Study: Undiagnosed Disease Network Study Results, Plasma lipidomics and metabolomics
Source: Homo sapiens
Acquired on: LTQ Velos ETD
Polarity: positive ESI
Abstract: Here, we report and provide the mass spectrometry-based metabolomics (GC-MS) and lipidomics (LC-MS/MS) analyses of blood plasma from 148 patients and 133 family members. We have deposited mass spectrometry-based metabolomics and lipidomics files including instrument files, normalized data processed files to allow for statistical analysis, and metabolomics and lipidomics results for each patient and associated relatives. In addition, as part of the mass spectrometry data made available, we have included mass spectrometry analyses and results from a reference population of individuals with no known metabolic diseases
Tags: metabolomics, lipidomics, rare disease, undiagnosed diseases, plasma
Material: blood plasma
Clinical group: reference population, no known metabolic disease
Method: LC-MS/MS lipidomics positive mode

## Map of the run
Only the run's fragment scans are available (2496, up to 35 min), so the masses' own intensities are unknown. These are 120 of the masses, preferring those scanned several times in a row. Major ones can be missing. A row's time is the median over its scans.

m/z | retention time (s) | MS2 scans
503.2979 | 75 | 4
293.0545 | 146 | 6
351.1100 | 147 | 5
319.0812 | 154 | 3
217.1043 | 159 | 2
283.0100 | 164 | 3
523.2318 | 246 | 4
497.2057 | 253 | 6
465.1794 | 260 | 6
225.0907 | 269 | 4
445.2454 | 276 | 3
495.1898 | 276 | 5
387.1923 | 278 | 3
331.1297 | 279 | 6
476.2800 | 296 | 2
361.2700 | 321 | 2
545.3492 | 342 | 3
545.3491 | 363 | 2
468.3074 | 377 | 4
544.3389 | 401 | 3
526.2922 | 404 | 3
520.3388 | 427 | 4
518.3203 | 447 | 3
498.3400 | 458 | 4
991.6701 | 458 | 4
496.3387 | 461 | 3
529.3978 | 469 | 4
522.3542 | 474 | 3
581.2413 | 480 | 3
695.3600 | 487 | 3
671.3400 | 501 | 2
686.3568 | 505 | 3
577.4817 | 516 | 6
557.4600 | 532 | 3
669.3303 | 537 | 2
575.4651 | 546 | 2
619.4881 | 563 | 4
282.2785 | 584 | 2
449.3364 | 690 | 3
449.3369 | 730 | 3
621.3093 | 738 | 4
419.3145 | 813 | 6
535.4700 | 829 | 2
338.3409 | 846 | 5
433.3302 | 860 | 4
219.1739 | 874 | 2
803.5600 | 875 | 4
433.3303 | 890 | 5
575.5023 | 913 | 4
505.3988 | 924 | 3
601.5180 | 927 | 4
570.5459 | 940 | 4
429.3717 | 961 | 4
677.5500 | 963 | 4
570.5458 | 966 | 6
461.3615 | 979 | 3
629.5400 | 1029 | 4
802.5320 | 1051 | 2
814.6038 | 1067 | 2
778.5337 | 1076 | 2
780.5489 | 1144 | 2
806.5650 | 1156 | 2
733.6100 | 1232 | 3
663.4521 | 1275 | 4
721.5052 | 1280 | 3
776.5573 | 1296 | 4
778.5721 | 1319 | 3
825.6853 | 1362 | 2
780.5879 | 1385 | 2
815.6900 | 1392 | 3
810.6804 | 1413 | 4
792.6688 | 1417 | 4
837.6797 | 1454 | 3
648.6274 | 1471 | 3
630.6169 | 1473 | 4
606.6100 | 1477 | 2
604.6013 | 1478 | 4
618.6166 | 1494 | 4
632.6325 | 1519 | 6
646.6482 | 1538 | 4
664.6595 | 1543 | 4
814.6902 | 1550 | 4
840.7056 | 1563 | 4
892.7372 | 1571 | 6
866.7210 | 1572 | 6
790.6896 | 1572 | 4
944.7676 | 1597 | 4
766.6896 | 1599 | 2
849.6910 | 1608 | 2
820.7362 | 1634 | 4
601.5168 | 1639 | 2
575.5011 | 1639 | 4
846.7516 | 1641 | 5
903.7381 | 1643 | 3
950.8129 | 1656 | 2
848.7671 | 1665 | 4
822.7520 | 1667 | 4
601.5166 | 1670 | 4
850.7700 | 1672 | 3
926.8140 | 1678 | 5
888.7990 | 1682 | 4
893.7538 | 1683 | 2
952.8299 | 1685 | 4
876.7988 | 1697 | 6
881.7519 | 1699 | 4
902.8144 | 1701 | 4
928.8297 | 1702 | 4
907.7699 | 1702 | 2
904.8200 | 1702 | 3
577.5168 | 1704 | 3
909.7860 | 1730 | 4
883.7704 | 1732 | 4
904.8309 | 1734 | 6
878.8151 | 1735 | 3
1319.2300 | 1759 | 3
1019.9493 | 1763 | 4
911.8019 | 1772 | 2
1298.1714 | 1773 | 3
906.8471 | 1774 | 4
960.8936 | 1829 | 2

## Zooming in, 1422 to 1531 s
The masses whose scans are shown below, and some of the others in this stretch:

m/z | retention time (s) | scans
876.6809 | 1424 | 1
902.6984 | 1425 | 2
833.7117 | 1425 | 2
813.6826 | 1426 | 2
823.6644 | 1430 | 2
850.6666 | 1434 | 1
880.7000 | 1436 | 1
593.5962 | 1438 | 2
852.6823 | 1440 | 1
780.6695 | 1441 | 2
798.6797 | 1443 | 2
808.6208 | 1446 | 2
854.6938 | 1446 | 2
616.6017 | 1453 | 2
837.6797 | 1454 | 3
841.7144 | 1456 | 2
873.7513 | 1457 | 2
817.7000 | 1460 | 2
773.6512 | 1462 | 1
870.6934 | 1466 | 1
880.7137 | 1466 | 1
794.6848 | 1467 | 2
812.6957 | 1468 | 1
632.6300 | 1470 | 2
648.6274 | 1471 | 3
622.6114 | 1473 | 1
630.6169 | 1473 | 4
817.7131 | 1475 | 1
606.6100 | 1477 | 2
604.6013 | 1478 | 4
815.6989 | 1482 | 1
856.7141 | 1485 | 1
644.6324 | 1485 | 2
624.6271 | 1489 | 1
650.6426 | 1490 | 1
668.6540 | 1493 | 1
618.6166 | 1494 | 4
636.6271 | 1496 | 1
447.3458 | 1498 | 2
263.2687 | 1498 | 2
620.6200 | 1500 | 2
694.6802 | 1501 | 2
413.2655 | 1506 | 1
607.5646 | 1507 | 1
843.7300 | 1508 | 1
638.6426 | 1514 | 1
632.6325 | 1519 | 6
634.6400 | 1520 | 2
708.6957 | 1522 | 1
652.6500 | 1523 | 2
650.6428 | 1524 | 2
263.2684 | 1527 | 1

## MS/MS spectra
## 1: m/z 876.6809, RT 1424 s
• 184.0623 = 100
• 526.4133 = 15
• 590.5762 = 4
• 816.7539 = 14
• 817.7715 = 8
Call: Tentative composition C52H95NO7P+. This scan alone may not settle the call. Much of the strong signal is not assigned to this ion.

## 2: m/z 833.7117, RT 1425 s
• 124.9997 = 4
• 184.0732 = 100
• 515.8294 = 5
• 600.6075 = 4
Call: A weak lead: SM 42:0;O3, C47H97N2O7P, [M+H]+. This scan alone may not settle the call.
Assigned peaks: m/z 184.0732 C5H15NO4P+

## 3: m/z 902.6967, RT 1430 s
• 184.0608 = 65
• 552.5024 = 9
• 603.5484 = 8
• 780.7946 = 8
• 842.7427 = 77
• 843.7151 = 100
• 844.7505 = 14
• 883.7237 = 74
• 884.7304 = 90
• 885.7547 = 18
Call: Tentative composition C54H97NO7P+. This scan alone may not settle the call.

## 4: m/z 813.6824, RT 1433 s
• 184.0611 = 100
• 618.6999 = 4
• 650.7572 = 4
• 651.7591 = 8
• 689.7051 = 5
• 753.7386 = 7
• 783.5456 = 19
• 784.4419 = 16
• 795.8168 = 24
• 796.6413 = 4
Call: The ion is C47H94N2O6P+. This scan alone may not settle the call.

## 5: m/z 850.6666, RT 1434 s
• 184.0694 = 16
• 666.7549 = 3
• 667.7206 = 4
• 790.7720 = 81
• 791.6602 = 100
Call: Tentative composition C50H93NO7P+.

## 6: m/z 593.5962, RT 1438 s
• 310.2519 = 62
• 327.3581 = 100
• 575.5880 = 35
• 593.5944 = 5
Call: Tentative composition C38H77N2O2+. Much of the strong signal is not assigned to this ion.

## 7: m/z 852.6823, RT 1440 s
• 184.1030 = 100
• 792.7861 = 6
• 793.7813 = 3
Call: Tentative composition C50H95NO7P+. This scan alone may not settle the call.

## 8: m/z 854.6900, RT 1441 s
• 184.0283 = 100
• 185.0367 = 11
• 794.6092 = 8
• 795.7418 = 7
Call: Tentative composition C50H95NO7P+. What was isolated is the M+2 isotope of that ion.

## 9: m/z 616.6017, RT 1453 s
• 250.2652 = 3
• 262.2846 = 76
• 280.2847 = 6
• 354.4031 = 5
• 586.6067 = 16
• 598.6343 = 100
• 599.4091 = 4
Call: The ion is C41H78NO2+. This scan alone may not settle the call. Much of the strong signal is not assigned to this ion.

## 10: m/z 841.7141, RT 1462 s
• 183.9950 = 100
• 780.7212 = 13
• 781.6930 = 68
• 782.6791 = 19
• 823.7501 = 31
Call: Tentative composition C49H98N2O6P+.

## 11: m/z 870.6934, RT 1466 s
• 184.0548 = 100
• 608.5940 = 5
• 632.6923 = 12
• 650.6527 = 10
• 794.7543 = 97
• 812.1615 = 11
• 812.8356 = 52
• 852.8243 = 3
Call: Tentative composition C50H97NO8P+. This scan alone may not settle the call. Much of the strong signal is not assigned to this ion.

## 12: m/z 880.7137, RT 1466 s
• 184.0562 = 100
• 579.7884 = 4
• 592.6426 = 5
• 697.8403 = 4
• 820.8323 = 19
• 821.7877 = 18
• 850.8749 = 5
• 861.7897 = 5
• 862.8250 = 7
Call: Tentative composition C52H99NO7P+. This scan alone may not settle the call.

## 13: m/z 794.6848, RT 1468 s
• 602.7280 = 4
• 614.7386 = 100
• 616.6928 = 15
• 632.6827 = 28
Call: The ion is C48H92NO7+. This scan alone may not settle the call. Much of the strong signal is not assigned to this ion.

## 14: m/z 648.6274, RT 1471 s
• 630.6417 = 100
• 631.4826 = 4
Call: The ion is C42H82NO3+. This scan alone may not settle the call. Much of the strong signal is not assigned to this ion.

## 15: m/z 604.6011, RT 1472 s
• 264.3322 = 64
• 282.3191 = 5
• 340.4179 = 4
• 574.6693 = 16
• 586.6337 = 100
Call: Tentative composition C40H78NO2+. This scan alone may not settle the call. Much of the strong signal is not assigned to this ion.

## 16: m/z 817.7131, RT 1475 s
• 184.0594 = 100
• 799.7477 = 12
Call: The ion is C47H98N2O6P+. This scan alone may not settle the call.

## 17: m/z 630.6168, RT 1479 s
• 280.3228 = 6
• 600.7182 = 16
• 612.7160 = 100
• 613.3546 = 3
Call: The ion is C42H80NO2+. This scan alone may not settle the call. Much of the strong signal is not assigned to this ion.

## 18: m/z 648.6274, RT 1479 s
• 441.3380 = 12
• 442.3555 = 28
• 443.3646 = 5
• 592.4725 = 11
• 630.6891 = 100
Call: Tentative composition C42H82NO3+. This scan alone may not settle the call.

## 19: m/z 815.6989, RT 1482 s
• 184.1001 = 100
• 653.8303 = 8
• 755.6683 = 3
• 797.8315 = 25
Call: A weak lead: SM 42:1;O2, C47H96N2O6P, [M]+.

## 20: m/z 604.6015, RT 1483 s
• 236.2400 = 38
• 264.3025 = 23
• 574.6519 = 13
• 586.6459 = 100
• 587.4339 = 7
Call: The ion is C40H78NO2+. This scan alone may not settle the call. Much of the strong signal is not assigned to this ion.

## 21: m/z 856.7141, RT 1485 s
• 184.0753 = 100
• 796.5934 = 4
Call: Probably PC O-42:2, C50H98NO7P, as [M+H]+.
Assigned peaks: m/z 184.0753 C12H10NO+

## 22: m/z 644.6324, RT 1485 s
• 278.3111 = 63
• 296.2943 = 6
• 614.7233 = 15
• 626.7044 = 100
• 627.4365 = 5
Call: The ion is C43H82NO2+. This scan alone may not settle the call. Much of the strong signal is not assigned to this ion.

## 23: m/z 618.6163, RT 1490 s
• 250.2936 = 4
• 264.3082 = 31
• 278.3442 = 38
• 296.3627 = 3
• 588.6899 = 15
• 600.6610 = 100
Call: Likely inorganic or metal-containing ion. This scan alone may not settle the call.

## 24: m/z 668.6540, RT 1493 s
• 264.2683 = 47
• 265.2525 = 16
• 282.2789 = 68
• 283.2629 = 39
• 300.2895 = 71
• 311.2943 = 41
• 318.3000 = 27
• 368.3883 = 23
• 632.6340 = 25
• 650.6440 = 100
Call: Probably Cer 42:0;O3, C42H85NO4, as [M+H]+.
Assigned peaks: m/z 264.2683 C18H34N+; m/z 265.2525 C18H33O+; m/z 282.2789 C18H36NO+; m/z 283.2629 C18H35O2+; m/z 300.2895 C18H38NO2+; m/z 311.2943 C20H39O2+; m/z 318.3000 C18H40NO3+; m/z 368.3883 C24H50NO+; m/z 632.6340 C42H82NO2+ (loss of 2 H2O); m/z 650.6440 C42H84NO3+ (loss of H2O)

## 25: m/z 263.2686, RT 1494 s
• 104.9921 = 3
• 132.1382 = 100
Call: Tentative composition C14H35N2O2+.
Assigned peaks: m/z 132.1382 C7H18NO+

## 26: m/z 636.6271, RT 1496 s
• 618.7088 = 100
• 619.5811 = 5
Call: Tentative composition C41H82NO3+. This scan alone may not settle the call. Much of the strong signal is not assigned to this ion.

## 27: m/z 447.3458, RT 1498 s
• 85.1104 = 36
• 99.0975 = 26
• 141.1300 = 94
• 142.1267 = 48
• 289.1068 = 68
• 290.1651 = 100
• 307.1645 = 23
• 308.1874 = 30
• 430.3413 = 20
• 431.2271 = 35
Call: Tentative composition C28H47O4+. This scan alone may not settle the call. Much of the strong signal is not assigned to this ion.

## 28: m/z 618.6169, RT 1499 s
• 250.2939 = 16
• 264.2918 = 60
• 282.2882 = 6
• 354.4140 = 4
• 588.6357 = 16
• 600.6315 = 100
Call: Tentative composition C41H80NO2+. This scan alone may not settle the call. Much of the strong signal is not assigned to this ion.

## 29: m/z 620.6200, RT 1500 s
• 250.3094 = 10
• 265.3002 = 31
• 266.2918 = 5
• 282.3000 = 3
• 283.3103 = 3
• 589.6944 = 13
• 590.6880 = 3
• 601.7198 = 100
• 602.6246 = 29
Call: Likely inorganic or metal-containing ion.

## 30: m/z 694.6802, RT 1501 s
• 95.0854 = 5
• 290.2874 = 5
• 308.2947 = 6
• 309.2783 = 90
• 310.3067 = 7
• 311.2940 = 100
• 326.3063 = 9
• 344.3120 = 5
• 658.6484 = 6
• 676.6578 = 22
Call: Low-mass fragments fit 95.0854 C7H11+. Ranked ion formulas (unconfirmed): C43H88N3O3+ 0.16.

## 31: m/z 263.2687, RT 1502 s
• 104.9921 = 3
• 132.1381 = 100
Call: Tentative composition C14H35N2O2+.
Assigned peaks: m/z 132.1381 C7H18NO+

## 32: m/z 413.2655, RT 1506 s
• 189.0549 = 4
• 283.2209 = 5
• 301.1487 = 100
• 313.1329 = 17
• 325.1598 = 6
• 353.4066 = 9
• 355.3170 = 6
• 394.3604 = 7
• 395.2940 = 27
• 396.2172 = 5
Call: Tentative composition C24H38NaO4+. This scan alone may not settle the call.

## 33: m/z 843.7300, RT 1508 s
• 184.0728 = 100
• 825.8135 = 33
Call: Probably SM 44:1;O2, C49H99N2O6P, as [M+H]+.
Assigned peaks: m/z 184.0728 C5H15NO4P+

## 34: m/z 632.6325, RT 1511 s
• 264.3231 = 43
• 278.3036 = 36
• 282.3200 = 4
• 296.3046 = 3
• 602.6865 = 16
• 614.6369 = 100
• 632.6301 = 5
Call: The ion is C42H82NO2+. This scan alone may not settle the call. Much of the strong signal is not assigned to this ion.

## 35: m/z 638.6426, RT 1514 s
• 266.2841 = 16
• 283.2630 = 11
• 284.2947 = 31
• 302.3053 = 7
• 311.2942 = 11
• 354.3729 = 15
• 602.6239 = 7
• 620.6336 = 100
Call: Probably Cer 41:0;O2, C41H83NO3, as [M+H]+.
Assigned peaks: m/z 266.2841 C18H36N+; m/z 283.2630 C18H35O2+; m/z 284.2947 C18H38NO+; m/z 302.3053 C18H40NO2+; m/z 311.2942 C20H39O2+; m/z 354.3729 C23H48NO+; m/z 602.6239 C41H80NO+ (loss of 2 H2O); m/z 620.6336 C41H82NO2+ (loss of H2O)

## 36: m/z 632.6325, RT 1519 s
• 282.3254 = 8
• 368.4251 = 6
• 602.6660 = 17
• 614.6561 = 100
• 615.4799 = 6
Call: Likely inorganic or metal-containing ion.

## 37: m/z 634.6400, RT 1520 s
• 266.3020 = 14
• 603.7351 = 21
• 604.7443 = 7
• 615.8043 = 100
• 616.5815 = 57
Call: Tentative composition C42H82NO2+. What was isolated is the M+2 isotope of that ion.

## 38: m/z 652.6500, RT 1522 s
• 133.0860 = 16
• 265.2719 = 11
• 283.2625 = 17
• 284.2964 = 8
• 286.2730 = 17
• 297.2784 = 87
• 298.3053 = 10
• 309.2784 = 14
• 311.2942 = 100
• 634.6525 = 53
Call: Low-mass fragments fit 133.0860 C6H13O3+. Possible markers: 133.0860 (polyethylene glycol unit).

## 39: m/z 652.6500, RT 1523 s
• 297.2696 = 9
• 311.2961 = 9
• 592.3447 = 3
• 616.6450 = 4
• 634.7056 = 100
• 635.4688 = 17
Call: Tentative composition C42H84NO3+. What was isolated is the M+2 isotope of that ion.

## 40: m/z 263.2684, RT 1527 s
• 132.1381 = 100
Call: Tentative composition C14H35N2O2+.
Assigned peaks: m/z 132.1381 C7H18NO+

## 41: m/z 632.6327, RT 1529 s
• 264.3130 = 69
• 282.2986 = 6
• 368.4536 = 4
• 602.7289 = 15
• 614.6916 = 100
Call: Likely inorganic or metal-containing ion.

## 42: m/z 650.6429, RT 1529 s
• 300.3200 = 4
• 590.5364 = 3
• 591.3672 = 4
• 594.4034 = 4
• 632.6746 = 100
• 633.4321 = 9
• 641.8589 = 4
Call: The ion is C42H84NO3+. This scan alone may not settle the call. Much of the strong signal is not assigned to this ion.

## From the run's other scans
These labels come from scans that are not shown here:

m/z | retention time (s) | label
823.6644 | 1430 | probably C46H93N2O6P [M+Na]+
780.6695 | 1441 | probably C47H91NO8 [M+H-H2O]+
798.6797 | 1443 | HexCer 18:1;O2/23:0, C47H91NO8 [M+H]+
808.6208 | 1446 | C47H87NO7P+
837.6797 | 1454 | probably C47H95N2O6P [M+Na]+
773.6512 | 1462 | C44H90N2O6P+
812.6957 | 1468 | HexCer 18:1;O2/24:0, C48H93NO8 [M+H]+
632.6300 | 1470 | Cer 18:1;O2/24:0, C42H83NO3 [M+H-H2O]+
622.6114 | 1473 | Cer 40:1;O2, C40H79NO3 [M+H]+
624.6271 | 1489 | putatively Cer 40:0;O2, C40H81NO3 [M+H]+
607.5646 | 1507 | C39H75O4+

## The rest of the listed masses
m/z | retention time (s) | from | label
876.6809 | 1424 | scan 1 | tentatively C52H95NO7P+ (the spectrum may be mixed)
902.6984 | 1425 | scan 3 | tentatively C54H97NO7P+
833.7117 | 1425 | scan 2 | tentatively SM 42:0;O3, C47H97N2O7P [M+H]+
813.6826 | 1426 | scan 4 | probably C47H94N2O6P+
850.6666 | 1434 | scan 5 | tentatively C50H93NO7P+
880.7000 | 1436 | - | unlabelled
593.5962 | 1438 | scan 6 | tentatively C38H77N2O2+ (the spectrum may be mixed)
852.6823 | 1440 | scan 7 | tentatively C50H95NO7P+
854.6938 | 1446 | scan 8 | perhaps an isotope peak of C50H95NO7P+
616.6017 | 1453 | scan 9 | probably C41H78NO2+ (the spectrum may be mixed)
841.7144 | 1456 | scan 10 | tentatively C49H98N2O6P+
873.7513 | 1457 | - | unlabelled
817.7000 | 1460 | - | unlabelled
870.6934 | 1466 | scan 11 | tentatively C50H97NO8P+ (the spectrum may be mixed)
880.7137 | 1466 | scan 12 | tentatively C52H99NO7P+
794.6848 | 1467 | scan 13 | probably C48H92NO7+ (the spectrum may be mixed)
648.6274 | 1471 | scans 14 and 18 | probably C42H82NO3+ (the spectrum may be mixed)
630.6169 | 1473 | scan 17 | probably C42H80NO2+ (the spectrum may be mixed)
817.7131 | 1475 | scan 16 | probably C47H98N2O6P+
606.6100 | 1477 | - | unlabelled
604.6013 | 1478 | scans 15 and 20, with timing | probably [M+H-H2O]+ of the molecule that gives 622.6114 (Cer 40:1;O2)
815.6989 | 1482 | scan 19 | tentatively SM 42:1;O2, C47H96N2O6P [M]+
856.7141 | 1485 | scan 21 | likely PC O-42:2, C50H98NO7P [M+H]+
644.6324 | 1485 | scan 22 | probably C43H82NO2+ (the spectrum may be mixed)
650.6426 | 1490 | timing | probably [M+H-H2O]+ of the molecule that gives 668.6540 (likely Cer 42:0;O3)
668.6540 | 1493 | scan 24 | likely Cer 42:0;O3, C42H85NO4 [M+H]+
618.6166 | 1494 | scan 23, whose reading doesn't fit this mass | unlabelled
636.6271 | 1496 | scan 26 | tentatively C41H82NO3+ (the spectrum may be mixed)
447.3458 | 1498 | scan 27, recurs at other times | tentatively C28H47O4+ (the spectrum may be mixed) (perhaps background, or a peak's tail)
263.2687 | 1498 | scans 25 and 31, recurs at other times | tentatively C14H35N2O2+ (perhaps background, or a peak's tail)
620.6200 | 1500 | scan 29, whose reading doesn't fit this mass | unlabelled
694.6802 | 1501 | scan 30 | unlabelled
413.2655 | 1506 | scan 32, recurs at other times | tentatively C24H38NaO4+ (perhaps background, or a peak's tail)
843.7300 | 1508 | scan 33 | likely SM 44:1;O2, C49H99N2O6P [M+H]+
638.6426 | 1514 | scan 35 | likely Cer 41:0;O2, C41H83NO3 [M+H]+
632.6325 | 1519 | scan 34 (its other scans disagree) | probably C42H82NO2+ (the spectrum may be mixed)
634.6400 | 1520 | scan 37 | perhaps an isotope peak of C42H82NO2+
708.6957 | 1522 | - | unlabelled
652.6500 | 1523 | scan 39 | perhaps an isotope peak of C42H84NO3+
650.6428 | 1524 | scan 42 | probably C42H84NO3+ (the spectrum may be mixed)
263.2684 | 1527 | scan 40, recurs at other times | tentatively C14H35N2O2+ (perhaps background, or a peak's tail)

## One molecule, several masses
- At 1473 s, 2 masses probably come from one molecule, Cer 40:1;O2 (C40H79NO3): 622.6114 [M+H]+ and 604.6013 [M+H-H2O]+.
- At 1493 s, 2 masses probably come from one molecule, likely Cer 42:0;O3 (C42H85NO4): 668.6540 [M+H]+ and 650.6426 [M+H-H2O]+.